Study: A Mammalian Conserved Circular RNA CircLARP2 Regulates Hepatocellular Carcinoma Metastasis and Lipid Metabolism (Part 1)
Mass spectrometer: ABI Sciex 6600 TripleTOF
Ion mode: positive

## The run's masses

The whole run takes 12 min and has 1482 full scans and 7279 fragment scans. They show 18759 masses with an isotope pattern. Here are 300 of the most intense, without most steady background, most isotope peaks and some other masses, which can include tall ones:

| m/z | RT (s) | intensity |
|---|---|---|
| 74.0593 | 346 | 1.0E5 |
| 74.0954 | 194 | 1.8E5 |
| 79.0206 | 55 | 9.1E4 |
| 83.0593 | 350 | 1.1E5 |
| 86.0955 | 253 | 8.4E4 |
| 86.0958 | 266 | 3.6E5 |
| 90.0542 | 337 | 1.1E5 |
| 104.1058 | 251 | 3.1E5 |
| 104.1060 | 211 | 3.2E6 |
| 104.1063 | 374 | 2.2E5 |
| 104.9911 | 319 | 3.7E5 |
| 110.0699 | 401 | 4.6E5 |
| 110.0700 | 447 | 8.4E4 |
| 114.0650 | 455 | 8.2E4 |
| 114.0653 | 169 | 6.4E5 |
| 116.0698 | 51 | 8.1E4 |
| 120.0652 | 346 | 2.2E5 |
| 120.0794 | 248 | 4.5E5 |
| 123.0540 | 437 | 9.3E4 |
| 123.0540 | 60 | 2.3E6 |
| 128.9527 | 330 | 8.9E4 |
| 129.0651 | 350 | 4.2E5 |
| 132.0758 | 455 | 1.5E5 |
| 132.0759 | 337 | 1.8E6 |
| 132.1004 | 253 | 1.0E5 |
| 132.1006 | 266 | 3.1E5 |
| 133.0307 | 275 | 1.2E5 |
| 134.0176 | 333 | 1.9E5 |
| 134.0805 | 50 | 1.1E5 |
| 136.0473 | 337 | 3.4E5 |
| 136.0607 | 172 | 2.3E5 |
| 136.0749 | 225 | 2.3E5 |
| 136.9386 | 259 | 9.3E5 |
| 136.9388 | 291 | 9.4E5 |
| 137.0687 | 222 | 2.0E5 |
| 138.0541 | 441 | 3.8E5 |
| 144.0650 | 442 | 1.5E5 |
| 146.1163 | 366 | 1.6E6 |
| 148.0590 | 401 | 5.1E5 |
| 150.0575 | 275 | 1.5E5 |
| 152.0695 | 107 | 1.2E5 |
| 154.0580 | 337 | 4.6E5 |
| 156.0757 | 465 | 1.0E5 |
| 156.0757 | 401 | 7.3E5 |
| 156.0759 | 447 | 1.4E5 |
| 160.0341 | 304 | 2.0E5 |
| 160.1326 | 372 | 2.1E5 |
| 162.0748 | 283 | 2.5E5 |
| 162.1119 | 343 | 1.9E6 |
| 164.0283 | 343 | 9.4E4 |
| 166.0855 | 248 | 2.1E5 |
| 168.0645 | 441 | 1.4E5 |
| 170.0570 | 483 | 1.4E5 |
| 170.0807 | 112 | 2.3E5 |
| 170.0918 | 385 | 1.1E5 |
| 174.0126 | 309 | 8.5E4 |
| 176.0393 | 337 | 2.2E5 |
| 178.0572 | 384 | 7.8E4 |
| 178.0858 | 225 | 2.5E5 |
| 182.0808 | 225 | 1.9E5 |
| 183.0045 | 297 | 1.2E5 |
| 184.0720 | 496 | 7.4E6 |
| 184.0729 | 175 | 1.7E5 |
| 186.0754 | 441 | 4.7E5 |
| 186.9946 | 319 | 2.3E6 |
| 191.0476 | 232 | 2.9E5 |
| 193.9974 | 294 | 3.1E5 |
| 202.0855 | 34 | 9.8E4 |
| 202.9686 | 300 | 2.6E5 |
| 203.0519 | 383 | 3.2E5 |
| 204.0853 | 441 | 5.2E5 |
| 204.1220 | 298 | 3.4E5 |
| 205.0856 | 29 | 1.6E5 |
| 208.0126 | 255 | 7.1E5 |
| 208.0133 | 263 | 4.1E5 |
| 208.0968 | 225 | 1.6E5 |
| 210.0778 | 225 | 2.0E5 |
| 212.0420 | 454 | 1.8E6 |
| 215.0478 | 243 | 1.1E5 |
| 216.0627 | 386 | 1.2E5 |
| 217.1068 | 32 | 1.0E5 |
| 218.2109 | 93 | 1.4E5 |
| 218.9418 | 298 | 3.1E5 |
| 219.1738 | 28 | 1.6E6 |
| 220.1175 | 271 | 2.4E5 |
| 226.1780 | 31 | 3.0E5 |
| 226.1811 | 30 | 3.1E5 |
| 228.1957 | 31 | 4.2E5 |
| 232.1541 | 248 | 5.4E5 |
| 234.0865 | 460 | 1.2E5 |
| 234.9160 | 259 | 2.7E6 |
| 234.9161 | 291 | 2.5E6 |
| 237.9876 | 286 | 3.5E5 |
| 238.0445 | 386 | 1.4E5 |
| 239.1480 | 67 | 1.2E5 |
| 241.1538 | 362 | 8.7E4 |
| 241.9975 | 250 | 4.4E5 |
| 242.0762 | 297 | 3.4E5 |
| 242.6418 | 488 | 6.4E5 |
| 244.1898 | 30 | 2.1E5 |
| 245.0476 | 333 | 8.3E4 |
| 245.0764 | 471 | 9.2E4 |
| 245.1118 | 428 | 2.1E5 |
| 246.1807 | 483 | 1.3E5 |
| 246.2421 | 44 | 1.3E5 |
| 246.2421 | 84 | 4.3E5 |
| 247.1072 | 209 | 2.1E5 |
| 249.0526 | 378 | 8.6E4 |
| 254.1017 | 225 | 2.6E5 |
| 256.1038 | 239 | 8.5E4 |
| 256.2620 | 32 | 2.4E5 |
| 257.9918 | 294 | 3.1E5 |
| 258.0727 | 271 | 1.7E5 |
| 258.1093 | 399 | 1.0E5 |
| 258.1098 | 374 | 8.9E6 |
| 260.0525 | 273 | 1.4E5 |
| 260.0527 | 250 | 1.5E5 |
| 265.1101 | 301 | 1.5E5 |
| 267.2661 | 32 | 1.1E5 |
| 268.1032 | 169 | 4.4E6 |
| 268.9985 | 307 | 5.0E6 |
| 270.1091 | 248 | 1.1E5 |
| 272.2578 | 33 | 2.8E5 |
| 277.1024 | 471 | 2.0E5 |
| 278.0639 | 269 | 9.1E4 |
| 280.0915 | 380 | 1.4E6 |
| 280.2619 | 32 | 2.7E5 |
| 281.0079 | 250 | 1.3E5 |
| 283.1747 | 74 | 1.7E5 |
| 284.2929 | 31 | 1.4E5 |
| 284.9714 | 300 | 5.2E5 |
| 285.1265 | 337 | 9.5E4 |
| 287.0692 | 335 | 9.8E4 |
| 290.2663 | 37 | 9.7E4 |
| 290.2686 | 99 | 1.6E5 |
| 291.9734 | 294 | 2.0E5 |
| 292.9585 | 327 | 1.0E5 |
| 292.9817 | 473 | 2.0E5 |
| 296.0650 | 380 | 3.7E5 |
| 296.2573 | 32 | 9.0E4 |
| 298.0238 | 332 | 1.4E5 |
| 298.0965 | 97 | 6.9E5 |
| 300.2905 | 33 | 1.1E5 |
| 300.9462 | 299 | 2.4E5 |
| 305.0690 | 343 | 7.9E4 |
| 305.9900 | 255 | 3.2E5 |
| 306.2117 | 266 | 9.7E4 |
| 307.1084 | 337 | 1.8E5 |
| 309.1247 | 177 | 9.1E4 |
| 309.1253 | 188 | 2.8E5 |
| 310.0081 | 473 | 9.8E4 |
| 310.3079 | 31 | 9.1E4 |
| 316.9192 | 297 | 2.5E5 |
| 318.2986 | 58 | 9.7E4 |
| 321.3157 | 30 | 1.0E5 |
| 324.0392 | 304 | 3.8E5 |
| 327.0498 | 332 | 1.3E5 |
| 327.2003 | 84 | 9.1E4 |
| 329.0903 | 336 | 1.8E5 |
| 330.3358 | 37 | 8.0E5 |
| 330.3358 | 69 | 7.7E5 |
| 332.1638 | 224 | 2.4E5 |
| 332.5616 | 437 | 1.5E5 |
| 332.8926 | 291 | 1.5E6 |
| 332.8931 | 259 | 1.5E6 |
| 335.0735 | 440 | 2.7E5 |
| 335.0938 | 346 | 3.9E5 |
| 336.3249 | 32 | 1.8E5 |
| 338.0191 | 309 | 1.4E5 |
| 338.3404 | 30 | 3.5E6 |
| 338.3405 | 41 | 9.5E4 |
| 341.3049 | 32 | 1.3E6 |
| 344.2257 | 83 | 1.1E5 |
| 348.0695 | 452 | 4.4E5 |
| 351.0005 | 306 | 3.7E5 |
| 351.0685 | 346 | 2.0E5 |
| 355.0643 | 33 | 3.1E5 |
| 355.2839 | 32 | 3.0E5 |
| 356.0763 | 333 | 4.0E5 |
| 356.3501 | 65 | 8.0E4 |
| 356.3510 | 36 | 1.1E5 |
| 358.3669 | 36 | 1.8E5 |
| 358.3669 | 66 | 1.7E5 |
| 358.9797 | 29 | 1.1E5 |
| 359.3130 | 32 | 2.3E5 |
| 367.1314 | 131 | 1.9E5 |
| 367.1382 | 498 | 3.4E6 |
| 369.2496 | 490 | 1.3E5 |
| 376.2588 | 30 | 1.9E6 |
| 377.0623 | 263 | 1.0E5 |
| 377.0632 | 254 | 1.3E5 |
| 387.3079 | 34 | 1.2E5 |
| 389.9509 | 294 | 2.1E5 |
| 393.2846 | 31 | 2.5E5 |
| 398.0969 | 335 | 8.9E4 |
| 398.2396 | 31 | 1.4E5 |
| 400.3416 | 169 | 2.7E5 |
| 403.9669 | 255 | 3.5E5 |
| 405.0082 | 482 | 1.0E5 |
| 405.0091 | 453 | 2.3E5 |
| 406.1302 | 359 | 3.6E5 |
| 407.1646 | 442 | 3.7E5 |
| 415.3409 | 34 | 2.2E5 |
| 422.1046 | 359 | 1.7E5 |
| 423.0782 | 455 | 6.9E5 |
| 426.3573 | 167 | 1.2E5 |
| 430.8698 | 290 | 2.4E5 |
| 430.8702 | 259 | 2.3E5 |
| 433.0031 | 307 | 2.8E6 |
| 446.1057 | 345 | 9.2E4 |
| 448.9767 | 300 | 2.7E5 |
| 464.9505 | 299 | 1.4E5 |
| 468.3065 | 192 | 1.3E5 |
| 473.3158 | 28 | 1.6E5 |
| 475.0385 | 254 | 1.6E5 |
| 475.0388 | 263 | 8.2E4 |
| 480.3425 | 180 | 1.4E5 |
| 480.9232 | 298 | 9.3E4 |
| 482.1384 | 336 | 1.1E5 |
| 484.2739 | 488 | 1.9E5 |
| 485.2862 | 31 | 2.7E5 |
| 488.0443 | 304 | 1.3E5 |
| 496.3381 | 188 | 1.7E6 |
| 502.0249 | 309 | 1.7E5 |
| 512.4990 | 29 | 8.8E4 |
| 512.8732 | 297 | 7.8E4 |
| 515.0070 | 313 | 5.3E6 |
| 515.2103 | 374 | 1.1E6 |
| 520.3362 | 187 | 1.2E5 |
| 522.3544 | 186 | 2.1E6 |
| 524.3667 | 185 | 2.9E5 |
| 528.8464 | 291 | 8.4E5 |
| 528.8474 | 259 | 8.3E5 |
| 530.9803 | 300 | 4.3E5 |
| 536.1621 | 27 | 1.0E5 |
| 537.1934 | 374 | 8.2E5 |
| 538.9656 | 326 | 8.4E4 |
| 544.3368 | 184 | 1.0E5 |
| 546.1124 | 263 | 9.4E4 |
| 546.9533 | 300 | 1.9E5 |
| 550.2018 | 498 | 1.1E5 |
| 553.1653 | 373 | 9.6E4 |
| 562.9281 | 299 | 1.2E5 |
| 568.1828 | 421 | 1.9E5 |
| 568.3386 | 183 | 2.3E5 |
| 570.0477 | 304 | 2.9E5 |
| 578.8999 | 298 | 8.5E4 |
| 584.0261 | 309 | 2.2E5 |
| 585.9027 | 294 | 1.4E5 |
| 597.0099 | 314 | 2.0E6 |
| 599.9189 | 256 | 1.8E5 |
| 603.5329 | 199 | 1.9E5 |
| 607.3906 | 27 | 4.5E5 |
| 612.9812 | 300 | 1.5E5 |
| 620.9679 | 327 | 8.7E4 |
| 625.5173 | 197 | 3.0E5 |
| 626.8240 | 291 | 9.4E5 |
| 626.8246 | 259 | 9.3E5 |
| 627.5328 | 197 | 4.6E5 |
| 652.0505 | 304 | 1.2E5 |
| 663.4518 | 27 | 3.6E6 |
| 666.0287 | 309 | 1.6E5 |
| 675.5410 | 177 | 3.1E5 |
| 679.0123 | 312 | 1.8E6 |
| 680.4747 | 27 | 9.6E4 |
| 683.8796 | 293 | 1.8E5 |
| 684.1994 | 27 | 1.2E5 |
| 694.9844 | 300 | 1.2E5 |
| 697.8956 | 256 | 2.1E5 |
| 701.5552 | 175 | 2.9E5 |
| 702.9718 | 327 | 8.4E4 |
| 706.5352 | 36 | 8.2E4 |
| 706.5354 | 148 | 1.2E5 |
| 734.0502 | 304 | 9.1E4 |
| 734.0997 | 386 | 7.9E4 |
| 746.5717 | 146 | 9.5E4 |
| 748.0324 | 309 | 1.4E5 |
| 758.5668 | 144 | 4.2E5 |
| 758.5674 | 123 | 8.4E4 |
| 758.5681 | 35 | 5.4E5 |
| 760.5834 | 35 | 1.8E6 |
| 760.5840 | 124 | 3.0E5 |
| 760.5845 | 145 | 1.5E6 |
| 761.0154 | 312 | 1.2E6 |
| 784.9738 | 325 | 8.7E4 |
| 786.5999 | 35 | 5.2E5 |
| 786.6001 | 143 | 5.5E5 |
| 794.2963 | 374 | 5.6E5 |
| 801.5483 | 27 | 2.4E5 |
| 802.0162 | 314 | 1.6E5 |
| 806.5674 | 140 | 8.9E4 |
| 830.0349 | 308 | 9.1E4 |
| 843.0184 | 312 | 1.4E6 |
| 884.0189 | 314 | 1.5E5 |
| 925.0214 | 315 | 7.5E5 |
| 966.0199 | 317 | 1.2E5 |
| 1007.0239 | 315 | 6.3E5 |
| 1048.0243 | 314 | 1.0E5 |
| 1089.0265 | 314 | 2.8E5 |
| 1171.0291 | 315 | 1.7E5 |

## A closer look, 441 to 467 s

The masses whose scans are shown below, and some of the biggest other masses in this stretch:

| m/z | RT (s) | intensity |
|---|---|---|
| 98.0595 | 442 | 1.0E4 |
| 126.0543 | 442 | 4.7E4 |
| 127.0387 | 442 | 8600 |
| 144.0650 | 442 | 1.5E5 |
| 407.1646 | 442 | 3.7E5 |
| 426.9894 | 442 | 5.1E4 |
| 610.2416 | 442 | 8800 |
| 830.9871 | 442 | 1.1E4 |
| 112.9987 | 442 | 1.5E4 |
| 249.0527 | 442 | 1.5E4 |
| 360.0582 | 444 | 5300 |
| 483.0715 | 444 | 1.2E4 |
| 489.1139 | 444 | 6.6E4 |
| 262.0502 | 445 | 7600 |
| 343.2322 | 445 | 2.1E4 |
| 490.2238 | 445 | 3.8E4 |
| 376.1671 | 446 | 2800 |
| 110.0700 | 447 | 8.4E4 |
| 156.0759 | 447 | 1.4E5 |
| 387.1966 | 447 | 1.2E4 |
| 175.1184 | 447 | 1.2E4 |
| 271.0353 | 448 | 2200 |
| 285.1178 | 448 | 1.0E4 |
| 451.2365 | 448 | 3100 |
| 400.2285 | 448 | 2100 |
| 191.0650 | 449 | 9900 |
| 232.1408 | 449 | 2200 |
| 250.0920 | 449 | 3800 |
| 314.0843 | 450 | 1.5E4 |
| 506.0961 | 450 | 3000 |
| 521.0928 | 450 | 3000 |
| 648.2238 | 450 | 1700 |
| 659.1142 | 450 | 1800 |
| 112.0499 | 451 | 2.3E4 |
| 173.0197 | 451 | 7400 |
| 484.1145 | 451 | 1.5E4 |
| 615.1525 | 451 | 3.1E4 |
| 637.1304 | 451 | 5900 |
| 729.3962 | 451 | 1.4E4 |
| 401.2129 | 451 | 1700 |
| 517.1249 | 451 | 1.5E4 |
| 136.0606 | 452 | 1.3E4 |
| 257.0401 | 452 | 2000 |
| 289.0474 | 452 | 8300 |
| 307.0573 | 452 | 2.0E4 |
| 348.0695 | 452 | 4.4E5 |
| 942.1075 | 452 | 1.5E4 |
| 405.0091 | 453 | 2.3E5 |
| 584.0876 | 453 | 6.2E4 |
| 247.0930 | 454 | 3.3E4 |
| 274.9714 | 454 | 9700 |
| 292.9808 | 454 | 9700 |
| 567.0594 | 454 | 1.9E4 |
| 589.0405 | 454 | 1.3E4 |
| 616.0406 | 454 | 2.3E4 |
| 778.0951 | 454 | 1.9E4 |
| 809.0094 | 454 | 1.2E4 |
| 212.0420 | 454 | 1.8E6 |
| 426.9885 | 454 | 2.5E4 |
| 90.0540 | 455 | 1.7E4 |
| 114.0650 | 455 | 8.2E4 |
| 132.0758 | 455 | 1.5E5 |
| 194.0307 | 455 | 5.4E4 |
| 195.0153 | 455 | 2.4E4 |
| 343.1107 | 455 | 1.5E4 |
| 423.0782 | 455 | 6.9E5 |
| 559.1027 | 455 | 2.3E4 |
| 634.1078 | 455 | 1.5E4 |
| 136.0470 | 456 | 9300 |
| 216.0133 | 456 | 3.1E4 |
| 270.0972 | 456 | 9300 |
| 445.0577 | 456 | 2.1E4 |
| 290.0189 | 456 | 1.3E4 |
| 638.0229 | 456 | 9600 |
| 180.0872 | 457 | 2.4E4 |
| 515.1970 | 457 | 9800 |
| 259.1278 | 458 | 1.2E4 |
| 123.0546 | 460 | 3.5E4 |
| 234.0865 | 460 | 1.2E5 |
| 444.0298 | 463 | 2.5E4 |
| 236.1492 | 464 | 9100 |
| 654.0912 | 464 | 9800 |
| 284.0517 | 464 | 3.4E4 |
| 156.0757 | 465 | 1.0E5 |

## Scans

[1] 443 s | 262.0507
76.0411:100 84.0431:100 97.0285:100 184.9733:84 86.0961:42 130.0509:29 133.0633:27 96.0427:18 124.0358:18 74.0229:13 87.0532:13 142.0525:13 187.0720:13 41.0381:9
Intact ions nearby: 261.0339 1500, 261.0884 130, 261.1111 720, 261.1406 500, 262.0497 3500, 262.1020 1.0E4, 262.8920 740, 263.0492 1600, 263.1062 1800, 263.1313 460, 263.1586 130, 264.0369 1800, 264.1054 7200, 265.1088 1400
Small ions: 74.0229 C2H4NO2+, 41.0381 C3H5+. The spectrum may be mixed.

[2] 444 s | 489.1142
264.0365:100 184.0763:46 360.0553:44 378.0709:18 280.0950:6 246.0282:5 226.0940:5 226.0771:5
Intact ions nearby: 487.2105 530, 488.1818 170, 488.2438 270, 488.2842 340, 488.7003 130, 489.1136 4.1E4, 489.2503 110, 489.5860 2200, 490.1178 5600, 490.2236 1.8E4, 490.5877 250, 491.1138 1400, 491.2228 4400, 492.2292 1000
Citicoline, C14H27N4O11P2, [M]+, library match (level 2). SMILES C[N+](C)(C)CCOP(=O)(O)OP(=O)(O)OCC1OC(n2ccc(N)nc2=O)C(O)C1O

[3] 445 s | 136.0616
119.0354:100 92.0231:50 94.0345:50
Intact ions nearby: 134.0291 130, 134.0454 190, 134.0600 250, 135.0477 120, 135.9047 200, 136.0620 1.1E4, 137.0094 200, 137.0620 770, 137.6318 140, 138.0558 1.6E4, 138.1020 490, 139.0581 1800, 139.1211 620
Composition C5H6N5+; not identified further. Possibly formed in the source.
Assigned peaks:
119.0354 = C5H3N4+ (NH3 lost)
92.0231 = C4H2N3+ (CH4N2 lost)

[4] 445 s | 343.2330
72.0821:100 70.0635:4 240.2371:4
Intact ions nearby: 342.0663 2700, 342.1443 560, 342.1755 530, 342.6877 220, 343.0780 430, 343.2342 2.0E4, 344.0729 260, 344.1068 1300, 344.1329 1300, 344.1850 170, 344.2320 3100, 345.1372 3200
Best ion formula, uncertain: C16H31N4O4+. The call may need more than this one scan.
Assigned peaks:
72.0821 = C4H10N+

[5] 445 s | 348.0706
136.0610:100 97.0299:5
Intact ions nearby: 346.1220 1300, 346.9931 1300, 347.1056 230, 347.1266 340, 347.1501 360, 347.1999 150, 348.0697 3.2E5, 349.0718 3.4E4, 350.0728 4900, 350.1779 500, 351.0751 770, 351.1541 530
Tentatively adenosine 5'-monophosphate, Nc1ncnc2c1ncn2C1OC(COP(=O)(O)O)C(O)C1O or a related isomer (C10H14N5O7P, [M+H]+).
Chance of each structure for C10H14N5O7P [M+H]+:
adenosine 5'-monophosphate, Nc1ncnc2c1ncn2C1OC(COP(=O)(O)O)C(O)C1O: 0.48
other: 0.52

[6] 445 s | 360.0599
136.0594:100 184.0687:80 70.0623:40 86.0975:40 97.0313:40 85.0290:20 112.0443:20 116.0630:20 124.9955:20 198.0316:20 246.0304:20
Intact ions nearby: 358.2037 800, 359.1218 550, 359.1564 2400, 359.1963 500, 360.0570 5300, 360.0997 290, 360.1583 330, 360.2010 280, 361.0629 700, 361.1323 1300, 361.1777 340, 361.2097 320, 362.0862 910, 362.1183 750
Small ions: 86.0975 C5H12N+, 85.0290 C4H5O2+.

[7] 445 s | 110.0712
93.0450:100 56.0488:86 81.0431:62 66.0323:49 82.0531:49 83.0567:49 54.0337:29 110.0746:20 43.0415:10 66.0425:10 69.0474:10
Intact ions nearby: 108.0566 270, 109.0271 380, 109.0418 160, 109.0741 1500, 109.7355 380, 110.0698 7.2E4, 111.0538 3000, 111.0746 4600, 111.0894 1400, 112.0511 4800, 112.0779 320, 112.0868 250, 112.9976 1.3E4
Composition C5H8N3+; not identified further. Possibly formed in the source.
Assigned peaks:
93.0450 = C5H5N2+ (NH3 lost)
56.0488 = C3H6N+ (C2H2N2 lost)
54.0337 = C3H4N+ (C2H4N2 lost)

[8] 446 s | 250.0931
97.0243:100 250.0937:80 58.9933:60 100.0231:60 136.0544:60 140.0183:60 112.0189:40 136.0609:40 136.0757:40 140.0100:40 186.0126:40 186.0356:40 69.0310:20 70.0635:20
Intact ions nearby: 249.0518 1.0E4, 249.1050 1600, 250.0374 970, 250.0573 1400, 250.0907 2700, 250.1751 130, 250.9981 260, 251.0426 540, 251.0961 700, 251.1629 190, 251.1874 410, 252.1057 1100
Composition C10H12N5O3+; not identified further. Possibly formed in the source. Some main peaks are unassigned, so the spectrum may be mixed. The spectrum may be mixed.

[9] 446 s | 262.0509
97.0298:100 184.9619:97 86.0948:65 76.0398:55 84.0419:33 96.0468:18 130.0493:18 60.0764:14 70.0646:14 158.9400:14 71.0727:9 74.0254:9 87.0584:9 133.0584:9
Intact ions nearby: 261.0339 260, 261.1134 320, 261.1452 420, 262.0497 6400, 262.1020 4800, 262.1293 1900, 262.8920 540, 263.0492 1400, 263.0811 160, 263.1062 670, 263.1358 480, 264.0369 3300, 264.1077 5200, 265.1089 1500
Small ions: 76.0398 C2H6NO2+, 70.0646 C4H8N+. The spectrum may be mixed.

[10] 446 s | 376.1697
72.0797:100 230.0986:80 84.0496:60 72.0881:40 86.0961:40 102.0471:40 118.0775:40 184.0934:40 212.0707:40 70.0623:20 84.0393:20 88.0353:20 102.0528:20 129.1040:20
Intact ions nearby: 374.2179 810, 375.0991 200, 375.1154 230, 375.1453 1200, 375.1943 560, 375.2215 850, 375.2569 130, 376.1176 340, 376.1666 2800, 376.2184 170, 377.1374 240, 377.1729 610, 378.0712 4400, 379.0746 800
Best ion formula, uncertain: C15H26N3O8+. The call may need more than this one scan.
Assigned peaks:
230.0986 = C5H16N3O7+ (C10H10O lost)
212.0707 = C13H10NO2+
184.0934 = C4H14N3O5+ (C11H12O3 lost)
86.0961 = C5H12N+
72.0797 = C4H10N+

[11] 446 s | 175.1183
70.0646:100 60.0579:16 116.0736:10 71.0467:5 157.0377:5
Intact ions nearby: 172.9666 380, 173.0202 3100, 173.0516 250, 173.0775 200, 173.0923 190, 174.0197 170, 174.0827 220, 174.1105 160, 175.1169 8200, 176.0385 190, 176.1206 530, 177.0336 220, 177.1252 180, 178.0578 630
Tentatively Arginine, NC(N)=NCCCC(N)C(=O)O (C6H14N4O2, [M+H]+). Class: Carboxylic acids and derivatives.
Chance of each structure for C6H14N4O2 [M+H]+:
Arginine, NC(N)=NCCCC(N)C(=O)O: 0.55
other: 0.45
Assigned peaks:
70.0646 = C4H8N+ (C2H7N3O2 lost)

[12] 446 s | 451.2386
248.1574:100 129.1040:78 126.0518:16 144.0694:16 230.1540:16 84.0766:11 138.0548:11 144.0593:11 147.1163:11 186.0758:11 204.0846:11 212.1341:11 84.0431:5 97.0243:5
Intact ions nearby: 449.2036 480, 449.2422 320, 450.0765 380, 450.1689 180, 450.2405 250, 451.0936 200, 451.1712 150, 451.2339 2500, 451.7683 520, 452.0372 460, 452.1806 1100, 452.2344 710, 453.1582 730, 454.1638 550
Losses from the precursor: C8H13NO5 to 248.1574.

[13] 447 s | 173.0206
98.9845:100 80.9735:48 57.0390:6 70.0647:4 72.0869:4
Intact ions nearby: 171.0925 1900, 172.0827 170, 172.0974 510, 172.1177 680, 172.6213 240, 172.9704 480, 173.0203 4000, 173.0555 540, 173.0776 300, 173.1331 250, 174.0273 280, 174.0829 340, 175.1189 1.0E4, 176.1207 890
C3H10O6P+; most likely C3H9O6P as [M+H]+. No structure assigned.
Chance of each structure for C3H9O6P [M+H]+:
Glycerol 3-phosphate, O=P(O)(O)OCC(O)CO: 0.26
Glycerol 2-phosphate, O=P(O)(O)OC(CO)CO: 0.09
other: 0.65
Assigned peaks:
98.9845 = H4O4P+ (C3H6O2 lost)
80.9735 = H2O3P+ (C3H8O3 lost)

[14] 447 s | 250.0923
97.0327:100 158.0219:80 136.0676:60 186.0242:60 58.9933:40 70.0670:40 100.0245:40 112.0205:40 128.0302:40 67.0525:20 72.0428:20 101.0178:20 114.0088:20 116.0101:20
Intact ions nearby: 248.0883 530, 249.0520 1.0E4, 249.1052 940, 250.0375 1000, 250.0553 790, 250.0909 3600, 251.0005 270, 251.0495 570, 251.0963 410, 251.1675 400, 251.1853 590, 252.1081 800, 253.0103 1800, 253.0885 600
Composition C10H12N5O3+; not identified further. Possibly formed in the source. Some main peaks are unassigned, so the spectrum may be mixed.

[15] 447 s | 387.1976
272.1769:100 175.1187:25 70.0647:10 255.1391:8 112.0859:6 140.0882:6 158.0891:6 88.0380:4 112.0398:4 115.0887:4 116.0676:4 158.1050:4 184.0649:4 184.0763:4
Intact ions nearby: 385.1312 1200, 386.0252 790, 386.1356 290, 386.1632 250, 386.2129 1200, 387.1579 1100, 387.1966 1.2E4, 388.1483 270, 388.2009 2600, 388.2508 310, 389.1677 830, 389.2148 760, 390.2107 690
C15H27N6O6+; most likely C15H26N6O6 as [M+H]+. No structure assigned.

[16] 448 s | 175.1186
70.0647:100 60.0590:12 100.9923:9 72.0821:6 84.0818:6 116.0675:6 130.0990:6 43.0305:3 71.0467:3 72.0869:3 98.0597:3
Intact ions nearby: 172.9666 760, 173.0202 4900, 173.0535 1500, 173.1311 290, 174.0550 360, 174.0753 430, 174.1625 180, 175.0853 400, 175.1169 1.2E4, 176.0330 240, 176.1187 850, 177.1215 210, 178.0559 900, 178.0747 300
Level 2: Arginine | C6H14N4O2 | [M+H]+ | N=C(N)NCCCC(N)C(=O)O.
Assigned peaks:
72.0821 = C4H10N+ (C2H5N3O2 lost)
70.0647 = C4H8N+ (C2H7N3O2 lost)

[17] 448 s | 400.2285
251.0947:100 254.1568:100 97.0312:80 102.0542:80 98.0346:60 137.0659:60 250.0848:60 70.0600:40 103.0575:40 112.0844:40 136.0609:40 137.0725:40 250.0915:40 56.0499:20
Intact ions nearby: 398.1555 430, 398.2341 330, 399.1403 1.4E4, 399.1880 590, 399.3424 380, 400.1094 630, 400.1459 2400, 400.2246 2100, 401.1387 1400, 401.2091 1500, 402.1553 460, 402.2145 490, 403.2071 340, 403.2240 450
Small ions: 102.0542 C4H8NO2+, 56.0499 C3H6N+. The spectrum may be mixed.

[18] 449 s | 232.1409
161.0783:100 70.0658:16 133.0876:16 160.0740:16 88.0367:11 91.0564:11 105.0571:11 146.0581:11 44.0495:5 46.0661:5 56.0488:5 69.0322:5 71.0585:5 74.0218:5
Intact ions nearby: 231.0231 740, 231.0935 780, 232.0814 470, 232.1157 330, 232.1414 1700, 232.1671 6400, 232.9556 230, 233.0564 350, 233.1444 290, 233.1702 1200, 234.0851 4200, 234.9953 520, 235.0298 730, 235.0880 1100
Small ions: 70.0658 C4H8N+, 56.0488 C3H6N+, 46.0661 C2H8N+, 44.0495 C2H6N+. The spectrum may be mixed.

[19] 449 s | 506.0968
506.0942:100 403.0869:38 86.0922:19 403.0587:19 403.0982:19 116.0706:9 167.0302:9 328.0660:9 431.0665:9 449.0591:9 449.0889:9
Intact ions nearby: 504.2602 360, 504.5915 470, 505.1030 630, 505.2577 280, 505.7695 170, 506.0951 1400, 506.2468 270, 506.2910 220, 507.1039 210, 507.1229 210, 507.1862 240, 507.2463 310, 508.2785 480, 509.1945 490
Losses from the precursor: C2H5NO2 to 431.0665. Small ions: 116.0706 C5H10NO2+.

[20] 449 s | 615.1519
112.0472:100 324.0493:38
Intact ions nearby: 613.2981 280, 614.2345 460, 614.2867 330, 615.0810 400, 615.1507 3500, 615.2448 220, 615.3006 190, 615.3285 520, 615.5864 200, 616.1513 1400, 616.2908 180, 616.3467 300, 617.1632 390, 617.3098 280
Composition C20H32N4O16P+; not identified further. This scan alone may not settle the call.

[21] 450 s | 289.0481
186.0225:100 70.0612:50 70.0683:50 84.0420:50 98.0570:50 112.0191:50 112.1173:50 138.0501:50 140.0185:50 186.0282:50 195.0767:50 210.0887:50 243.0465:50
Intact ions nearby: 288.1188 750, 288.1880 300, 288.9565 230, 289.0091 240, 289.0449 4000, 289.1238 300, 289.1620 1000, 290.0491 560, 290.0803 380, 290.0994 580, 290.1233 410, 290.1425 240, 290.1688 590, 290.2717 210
Composition C10H13N2O6S+; not identified further. This ion alone may not settle the call.
Assigned peaks:
195.0767 = C9H11N2O3+ (CH2O3S lost)
186.0225 = C7H8NO3S+ (C3H5NO3 lost)
140.0185 = C2H6NO6+ (C8H7NS lost)

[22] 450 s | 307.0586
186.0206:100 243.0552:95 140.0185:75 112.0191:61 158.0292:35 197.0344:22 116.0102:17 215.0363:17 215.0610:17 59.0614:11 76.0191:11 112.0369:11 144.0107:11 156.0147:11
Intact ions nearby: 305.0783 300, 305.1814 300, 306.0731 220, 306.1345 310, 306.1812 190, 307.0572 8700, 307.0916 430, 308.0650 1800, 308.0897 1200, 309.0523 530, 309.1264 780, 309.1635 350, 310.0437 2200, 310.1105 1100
C10H15N2O7S+; most likely C10H14N2O7S as [M+H]+. No structure assigned.
Chance of each structure for C10H14N2O7S [M+H]+:
N-(4-oxoglutaryl)-cysteinylglycine, O=C(O)CNC(=O)C(CS)NC(=O)CCC(=O)C(=O)O: 0.19
O=C(O)CCC(=O)C(=O)NC(CS)C(=O)NCC(=O)O (in silico): 0.03
other: 0.78
Assigned peaks:
215.0363 = C9H11O4S+ (CH4N2O3 lost)
186.0206 = C7H8NO3S+ (C3H7NO4 lost)
158.0292 = C2H8NO7+ (C8H7NS lost)
156.0147 = C2H6NO7+ (C8H9NS lost)
144.0107 = C5H6NO2S+ (C5H9NO5 lost)
140.0185 = C2H6NO6+ (C8H9NOS lost)
59.0614 = C2H7N2+

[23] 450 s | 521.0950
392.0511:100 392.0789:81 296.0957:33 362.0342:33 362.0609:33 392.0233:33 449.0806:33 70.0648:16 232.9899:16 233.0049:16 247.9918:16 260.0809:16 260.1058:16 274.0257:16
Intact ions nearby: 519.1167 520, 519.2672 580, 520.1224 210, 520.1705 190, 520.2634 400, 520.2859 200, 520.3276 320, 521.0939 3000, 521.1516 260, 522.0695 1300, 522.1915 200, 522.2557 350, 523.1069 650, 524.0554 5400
Losses from the precursor: C5H7NO3 to 392.0511. Small ions: 70.0648 C4H8N+.

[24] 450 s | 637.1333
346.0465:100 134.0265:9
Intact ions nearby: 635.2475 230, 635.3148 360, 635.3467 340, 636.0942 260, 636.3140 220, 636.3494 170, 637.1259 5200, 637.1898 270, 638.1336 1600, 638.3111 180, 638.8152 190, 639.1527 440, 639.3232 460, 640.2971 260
Appears at about the same time as scan 20, and together they fit one molecule, C20H31N4O16P, as [M+H]+ there and [M+Na]+ here. [M+Na]+ of C20H31N4O16P, probably CMP-N-acetyl-beta-neuraminate, CC(=O)NC1C(O)CC(OP(=O)(O)OCC2OC(n3ccc(N)nc3=O)C(O)C2O)(C(=O)O)OC1C(O)C(O)CO.
Chance of each structure for C20H31N4O16P [M+Na]+:
CMP-N-acetyl-beta-neuraminate, CC(=O)NC1C(O)CC(OP(=O)(O)OCC2OC(n3ccc(N)nc3=O)C(O)C2O)(C(=O)O)OC1C(O)C(O)CO: 0.78
other: 0.22

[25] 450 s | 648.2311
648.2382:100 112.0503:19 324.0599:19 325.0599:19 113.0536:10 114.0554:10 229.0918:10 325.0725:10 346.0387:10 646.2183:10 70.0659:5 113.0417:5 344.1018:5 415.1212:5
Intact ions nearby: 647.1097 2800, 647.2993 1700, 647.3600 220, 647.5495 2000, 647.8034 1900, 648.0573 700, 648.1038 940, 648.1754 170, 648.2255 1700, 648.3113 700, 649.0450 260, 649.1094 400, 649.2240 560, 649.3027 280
Small ions: 114.0554 C5H8NO2+, 70.0659 C4H8N+. The spectrum may be mixed.

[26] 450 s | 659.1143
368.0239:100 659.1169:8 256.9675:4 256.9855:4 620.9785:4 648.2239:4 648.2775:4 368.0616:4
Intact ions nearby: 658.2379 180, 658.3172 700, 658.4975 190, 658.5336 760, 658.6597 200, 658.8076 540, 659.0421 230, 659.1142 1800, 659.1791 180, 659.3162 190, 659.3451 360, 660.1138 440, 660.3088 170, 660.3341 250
Elutes with scan 24, and the two masses fit one molecule, C20H31N4O16P, as [M+Na]+ there and [M+2Na-H]+ here. Without that clue: Not annotated. The spectrum may be mixed.

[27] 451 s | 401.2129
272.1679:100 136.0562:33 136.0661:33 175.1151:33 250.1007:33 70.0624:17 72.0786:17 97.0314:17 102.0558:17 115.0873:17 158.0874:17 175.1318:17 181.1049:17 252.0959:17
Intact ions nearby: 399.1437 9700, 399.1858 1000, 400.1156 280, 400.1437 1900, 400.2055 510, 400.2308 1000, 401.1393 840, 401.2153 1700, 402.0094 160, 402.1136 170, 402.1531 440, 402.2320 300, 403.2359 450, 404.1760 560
Small ions: 115.0873 C5H11N2O+, 102.0558 C4H8NO2+.

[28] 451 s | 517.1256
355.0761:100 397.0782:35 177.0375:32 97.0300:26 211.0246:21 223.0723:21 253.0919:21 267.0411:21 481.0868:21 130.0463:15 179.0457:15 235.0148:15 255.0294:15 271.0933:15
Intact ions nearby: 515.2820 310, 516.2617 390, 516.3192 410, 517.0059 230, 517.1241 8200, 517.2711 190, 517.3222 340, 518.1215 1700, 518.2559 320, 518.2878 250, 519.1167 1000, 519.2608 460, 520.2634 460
Losses from the precursor: C6H10O5 to 355.0761.

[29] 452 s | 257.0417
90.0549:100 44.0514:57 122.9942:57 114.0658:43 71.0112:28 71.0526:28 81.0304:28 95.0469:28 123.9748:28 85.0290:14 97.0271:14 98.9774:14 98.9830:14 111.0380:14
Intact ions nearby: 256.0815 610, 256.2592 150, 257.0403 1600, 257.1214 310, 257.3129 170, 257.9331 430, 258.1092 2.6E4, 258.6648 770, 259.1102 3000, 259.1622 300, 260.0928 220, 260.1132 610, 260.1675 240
Small ions: 90.0549 C3H8NO2+, 85.0290 C4H5O2+.

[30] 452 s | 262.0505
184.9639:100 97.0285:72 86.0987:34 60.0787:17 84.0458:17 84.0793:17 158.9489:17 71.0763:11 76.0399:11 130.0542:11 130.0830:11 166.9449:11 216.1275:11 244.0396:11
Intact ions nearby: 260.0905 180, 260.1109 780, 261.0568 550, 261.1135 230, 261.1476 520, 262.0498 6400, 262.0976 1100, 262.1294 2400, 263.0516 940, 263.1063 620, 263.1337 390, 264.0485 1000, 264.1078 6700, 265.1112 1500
Losses from the precursor: H2O to 244.0396. Small ions: 84.0458 C4H6NO+, 76.0399 C2H6NO2+.

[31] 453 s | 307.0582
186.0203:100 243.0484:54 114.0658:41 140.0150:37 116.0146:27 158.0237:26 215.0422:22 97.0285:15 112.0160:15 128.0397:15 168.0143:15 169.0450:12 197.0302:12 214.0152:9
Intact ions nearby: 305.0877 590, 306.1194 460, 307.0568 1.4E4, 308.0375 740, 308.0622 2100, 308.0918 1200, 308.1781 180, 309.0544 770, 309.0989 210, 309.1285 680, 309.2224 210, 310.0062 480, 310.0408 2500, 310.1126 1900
C10H15N2O7S+; most likely C10H14N2O7S as [M+H]+. No structure assigned. Class: Carboxylic acids and derivatives.
Assigned peaks:
243.0484 = C10H11O7+ (H4N2S lost)
214.0152 = C8H8NO4S+ (C2H7NO3 lost)
186.0203 = C7H8NO3S+ (C3H7NO4 lost)
169.0450 = C3H9N2O6+ (C7H6OS lost)
168.0143 = C3H6NO7+ (C7H9NS lost)
140.0150 = C6H6NOS+ (C4H9NO6 lost)
97.0285 = C5H5O2+

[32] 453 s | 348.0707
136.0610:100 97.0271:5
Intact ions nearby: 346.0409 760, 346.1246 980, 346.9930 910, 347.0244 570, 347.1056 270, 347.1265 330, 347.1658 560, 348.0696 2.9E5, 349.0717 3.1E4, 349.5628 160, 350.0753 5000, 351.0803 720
Tentatively adenosine 5'-monophosphate, Nc1ncnc2c1ncn2C1OC(COP(=O)(O)O)C(O)C1O or a related isomer (C10H14N5O7P, [M+H]+).
Chance of each structure for C10H14N5O7P [M+H]+:
adenosine 5'-monophosphate, Nc1ncnc2c1ncn2C1OC(COP(=O)(O)O)C(O)C1O: 0.48
other: 0.52

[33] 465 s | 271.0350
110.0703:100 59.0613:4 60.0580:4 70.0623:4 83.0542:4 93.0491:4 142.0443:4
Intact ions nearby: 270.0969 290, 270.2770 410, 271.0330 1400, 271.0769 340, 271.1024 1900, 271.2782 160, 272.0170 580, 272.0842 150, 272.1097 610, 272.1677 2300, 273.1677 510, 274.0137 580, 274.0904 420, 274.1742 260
Tentative formulas, best first: C8H12N2NaO5S+, score 0.18. The spectrum may be mixed.

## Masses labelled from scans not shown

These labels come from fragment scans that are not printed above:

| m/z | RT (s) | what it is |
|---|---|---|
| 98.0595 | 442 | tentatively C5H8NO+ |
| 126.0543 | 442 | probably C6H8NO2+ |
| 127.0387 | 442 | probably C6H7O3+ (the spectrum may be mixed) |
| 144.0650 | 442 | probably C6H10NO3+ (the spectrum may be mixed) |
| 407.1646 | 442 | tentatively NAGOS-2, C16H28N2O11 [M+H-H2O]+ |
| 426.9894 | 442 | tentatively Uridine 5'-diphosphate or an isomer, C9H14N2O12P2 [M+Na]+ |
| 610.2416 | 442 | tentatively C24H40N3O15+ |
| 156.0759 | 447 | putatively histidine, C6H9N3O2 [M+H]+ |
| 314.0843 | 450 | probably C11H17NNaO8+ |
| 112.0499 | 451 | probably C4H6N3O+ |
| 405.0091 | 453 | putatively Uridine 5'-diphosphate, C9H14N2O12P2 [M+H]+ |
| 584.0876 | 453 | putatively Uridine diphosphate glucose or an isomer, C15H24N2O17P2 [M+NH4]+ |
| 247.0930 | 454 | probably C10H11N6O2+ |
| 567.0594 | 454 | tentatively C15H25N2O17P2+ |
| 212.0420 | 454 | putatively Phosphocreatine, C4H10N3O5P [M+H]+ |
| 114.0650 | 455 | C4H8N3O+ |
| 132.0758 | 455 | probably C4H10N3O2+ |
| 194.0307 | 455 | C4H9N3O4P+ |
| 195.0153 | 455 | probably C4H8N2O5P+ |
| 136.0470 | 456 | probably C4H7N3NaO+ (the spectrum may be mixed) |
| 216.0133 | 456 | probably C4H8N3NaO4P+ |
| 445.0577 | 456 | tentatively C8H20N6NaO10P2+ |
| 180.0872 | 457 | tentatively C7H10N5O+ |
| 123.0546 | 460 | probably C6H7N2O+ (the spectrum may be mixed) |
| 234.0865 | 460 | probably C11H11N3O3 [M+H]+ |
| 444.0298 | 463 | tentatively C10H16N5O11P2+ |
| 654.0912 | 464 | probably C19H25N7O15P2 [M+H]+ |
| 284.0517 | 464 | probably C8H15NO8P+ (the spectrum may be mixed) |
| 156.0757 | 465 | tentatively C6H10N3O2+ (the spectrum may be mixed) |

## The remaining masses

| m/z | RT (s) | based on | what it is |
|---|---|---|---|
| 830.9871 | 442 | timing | probably [2M+Na]+ of the molecule that gives 426.9894 (tentatively Uridine 5'-diphosphate or an isomer) |
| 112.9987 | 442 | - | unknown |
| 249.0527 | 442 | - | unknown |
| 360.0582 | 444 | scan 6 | unknown |
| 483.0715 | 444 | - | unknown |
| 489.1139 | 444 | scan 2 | putatively Citicoline, C14H27N4O11P2 [M]+ |
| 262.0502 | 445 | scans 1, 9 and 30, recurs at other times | unknown (perhaps background, or a peak's tail) |
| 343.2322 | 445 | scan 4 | tentatively C16H31N4O4+ |
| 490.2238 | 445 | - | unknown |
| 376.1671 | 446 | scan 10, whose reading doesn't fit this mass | unknown |
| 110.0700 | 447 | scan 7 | C5H8N3+ |
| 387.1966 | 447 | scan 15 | probably C15H26N6O6 [M+H]+ |
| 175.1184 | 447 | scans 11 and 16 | putatively Arginine, C6H14N4O2 [M+H]+ |
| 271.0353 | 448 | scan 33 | unknown |
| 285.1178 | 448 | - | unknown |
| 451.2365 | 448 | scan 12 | unknown |
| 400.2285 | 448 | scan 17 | unknown |
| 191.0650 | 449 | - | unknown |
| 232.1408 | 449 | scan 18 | unknown |
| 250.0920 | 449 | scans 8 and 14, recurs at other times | probably C10H12N5O3+ (the spectrum may be mixed) (perhaps background, or a peak's tail) |
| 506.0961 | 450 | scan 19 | unknown |
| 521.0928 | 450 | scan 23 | unknown |
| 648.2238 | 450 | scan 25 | unknown |
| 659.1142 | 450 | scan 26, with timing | probably [M+2Na-H]+ of the molecule that gives 637.1304 (likely CMP-N-acetyl-beta-neuraminate) |
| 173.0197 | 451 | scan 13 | probably C3H9O6P [M+H]+ |
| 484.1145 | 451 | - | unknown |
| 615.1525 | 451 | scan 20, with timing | probably [M+H]+ of the molecule that gives 637.1304 (likely CMP-N-acetyl-beta-neuraminate) |
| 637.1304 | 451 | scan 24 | likely CMP-N-acetyl-beta-neuraminate, C20H31N4O16P [M+Na]+ |
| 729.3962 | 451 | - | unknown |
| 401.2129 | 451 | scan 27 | unknown |
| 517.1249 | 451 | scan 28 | unknown |
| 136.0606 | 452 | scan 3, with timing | C5H6N5+, probably an in-source fragment of the molecule that gives 348.0695 (tentatively adenosine 5'-monophosphate or an isomer) |
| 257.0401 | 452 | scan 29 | unknown |
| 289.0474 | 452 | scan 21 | probably C10H13N2O6S+ |
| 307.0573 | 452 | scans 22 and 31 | probably C10H14N2O7S [M+H]+ |
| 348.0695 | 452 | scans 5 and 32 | tentatively adenosine 5'-monophosphate or an isomer, C10H14N5O7P [M+H]+ |
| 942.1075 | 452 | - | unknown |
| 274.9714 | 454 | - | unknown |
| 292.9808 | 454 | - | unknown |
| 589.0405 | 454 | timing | probably [M+Na]+ of the molecule that gives 584.0876 (putatively Uridine diphosphate glucose or an isomer) |
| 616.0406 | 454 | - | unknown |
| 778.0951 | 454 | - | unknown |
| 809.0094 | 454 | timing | probably [2M+H]+ of the molecule that gives 405.0091 (putatively Uridine 5'-diphosphate) |
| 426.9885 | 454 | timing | probably [M+Na]+ of the molecule that gives 405.0091 (putatively Uridine 5'-diphosphate) |
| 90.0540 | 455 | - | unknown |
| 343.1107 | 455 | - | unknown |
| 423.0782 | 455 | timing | probably [2M+H]+ of the molecule that gives 212.0420 (putatively Phosphocreatine) |
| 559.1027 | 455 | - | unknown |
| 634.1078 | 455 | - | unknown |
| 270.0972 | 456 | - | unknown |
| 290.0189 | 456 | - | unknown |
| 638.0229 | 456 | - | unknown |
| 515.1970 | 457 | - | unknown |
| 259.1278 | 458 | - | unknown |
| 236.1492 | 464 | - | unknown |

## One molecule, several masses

- At 442 s, 2 masses probably come from one molecule, tentatively Uridine 5'-diphosphate or an isomer (C9H14N2O12P2): 426.9894 [M+Na]+ and 830.9871 [2M+Na]+.
- At 451 s, 3 masses probably come from one molecule, likely CMP-N-acetyl-beta-neuraminate (C20H31N4O16P): 637.1304 [M+Na]+, 615.1525 [M+H]+ and 659.1142 [M+2Na-H]+.
- At 452 s, 2 masses probably come from one molecule, tentatively adenosine 5'-monophosphate or an isomer (C10H14N5O7P): 348.0695 [M+H]+ and 136.0606 fragment.
- At 453 s, 3 masses probably come from one molecule, putatively Uridine 5'-diphosphate (C9H14N2O12P2): 405.0091 [M+H]+, 426.9885 [M+Na]+ and 809.0094 [2M+H]+.
- At 453 s, 2 masses probably come from one molecule, putatively Uridine diphosphate glucose or an isomer (C15H24N2O17P2): 584.0876 [M+NH4]+ and 589.0405 [M+Na]+.
- At 454 s, 2 masses probably come from one molecule, putatively Phosphocreatine (C4H10N3O5P): 212.0420 [M+H]+ and 423.0782 [2M+H]+.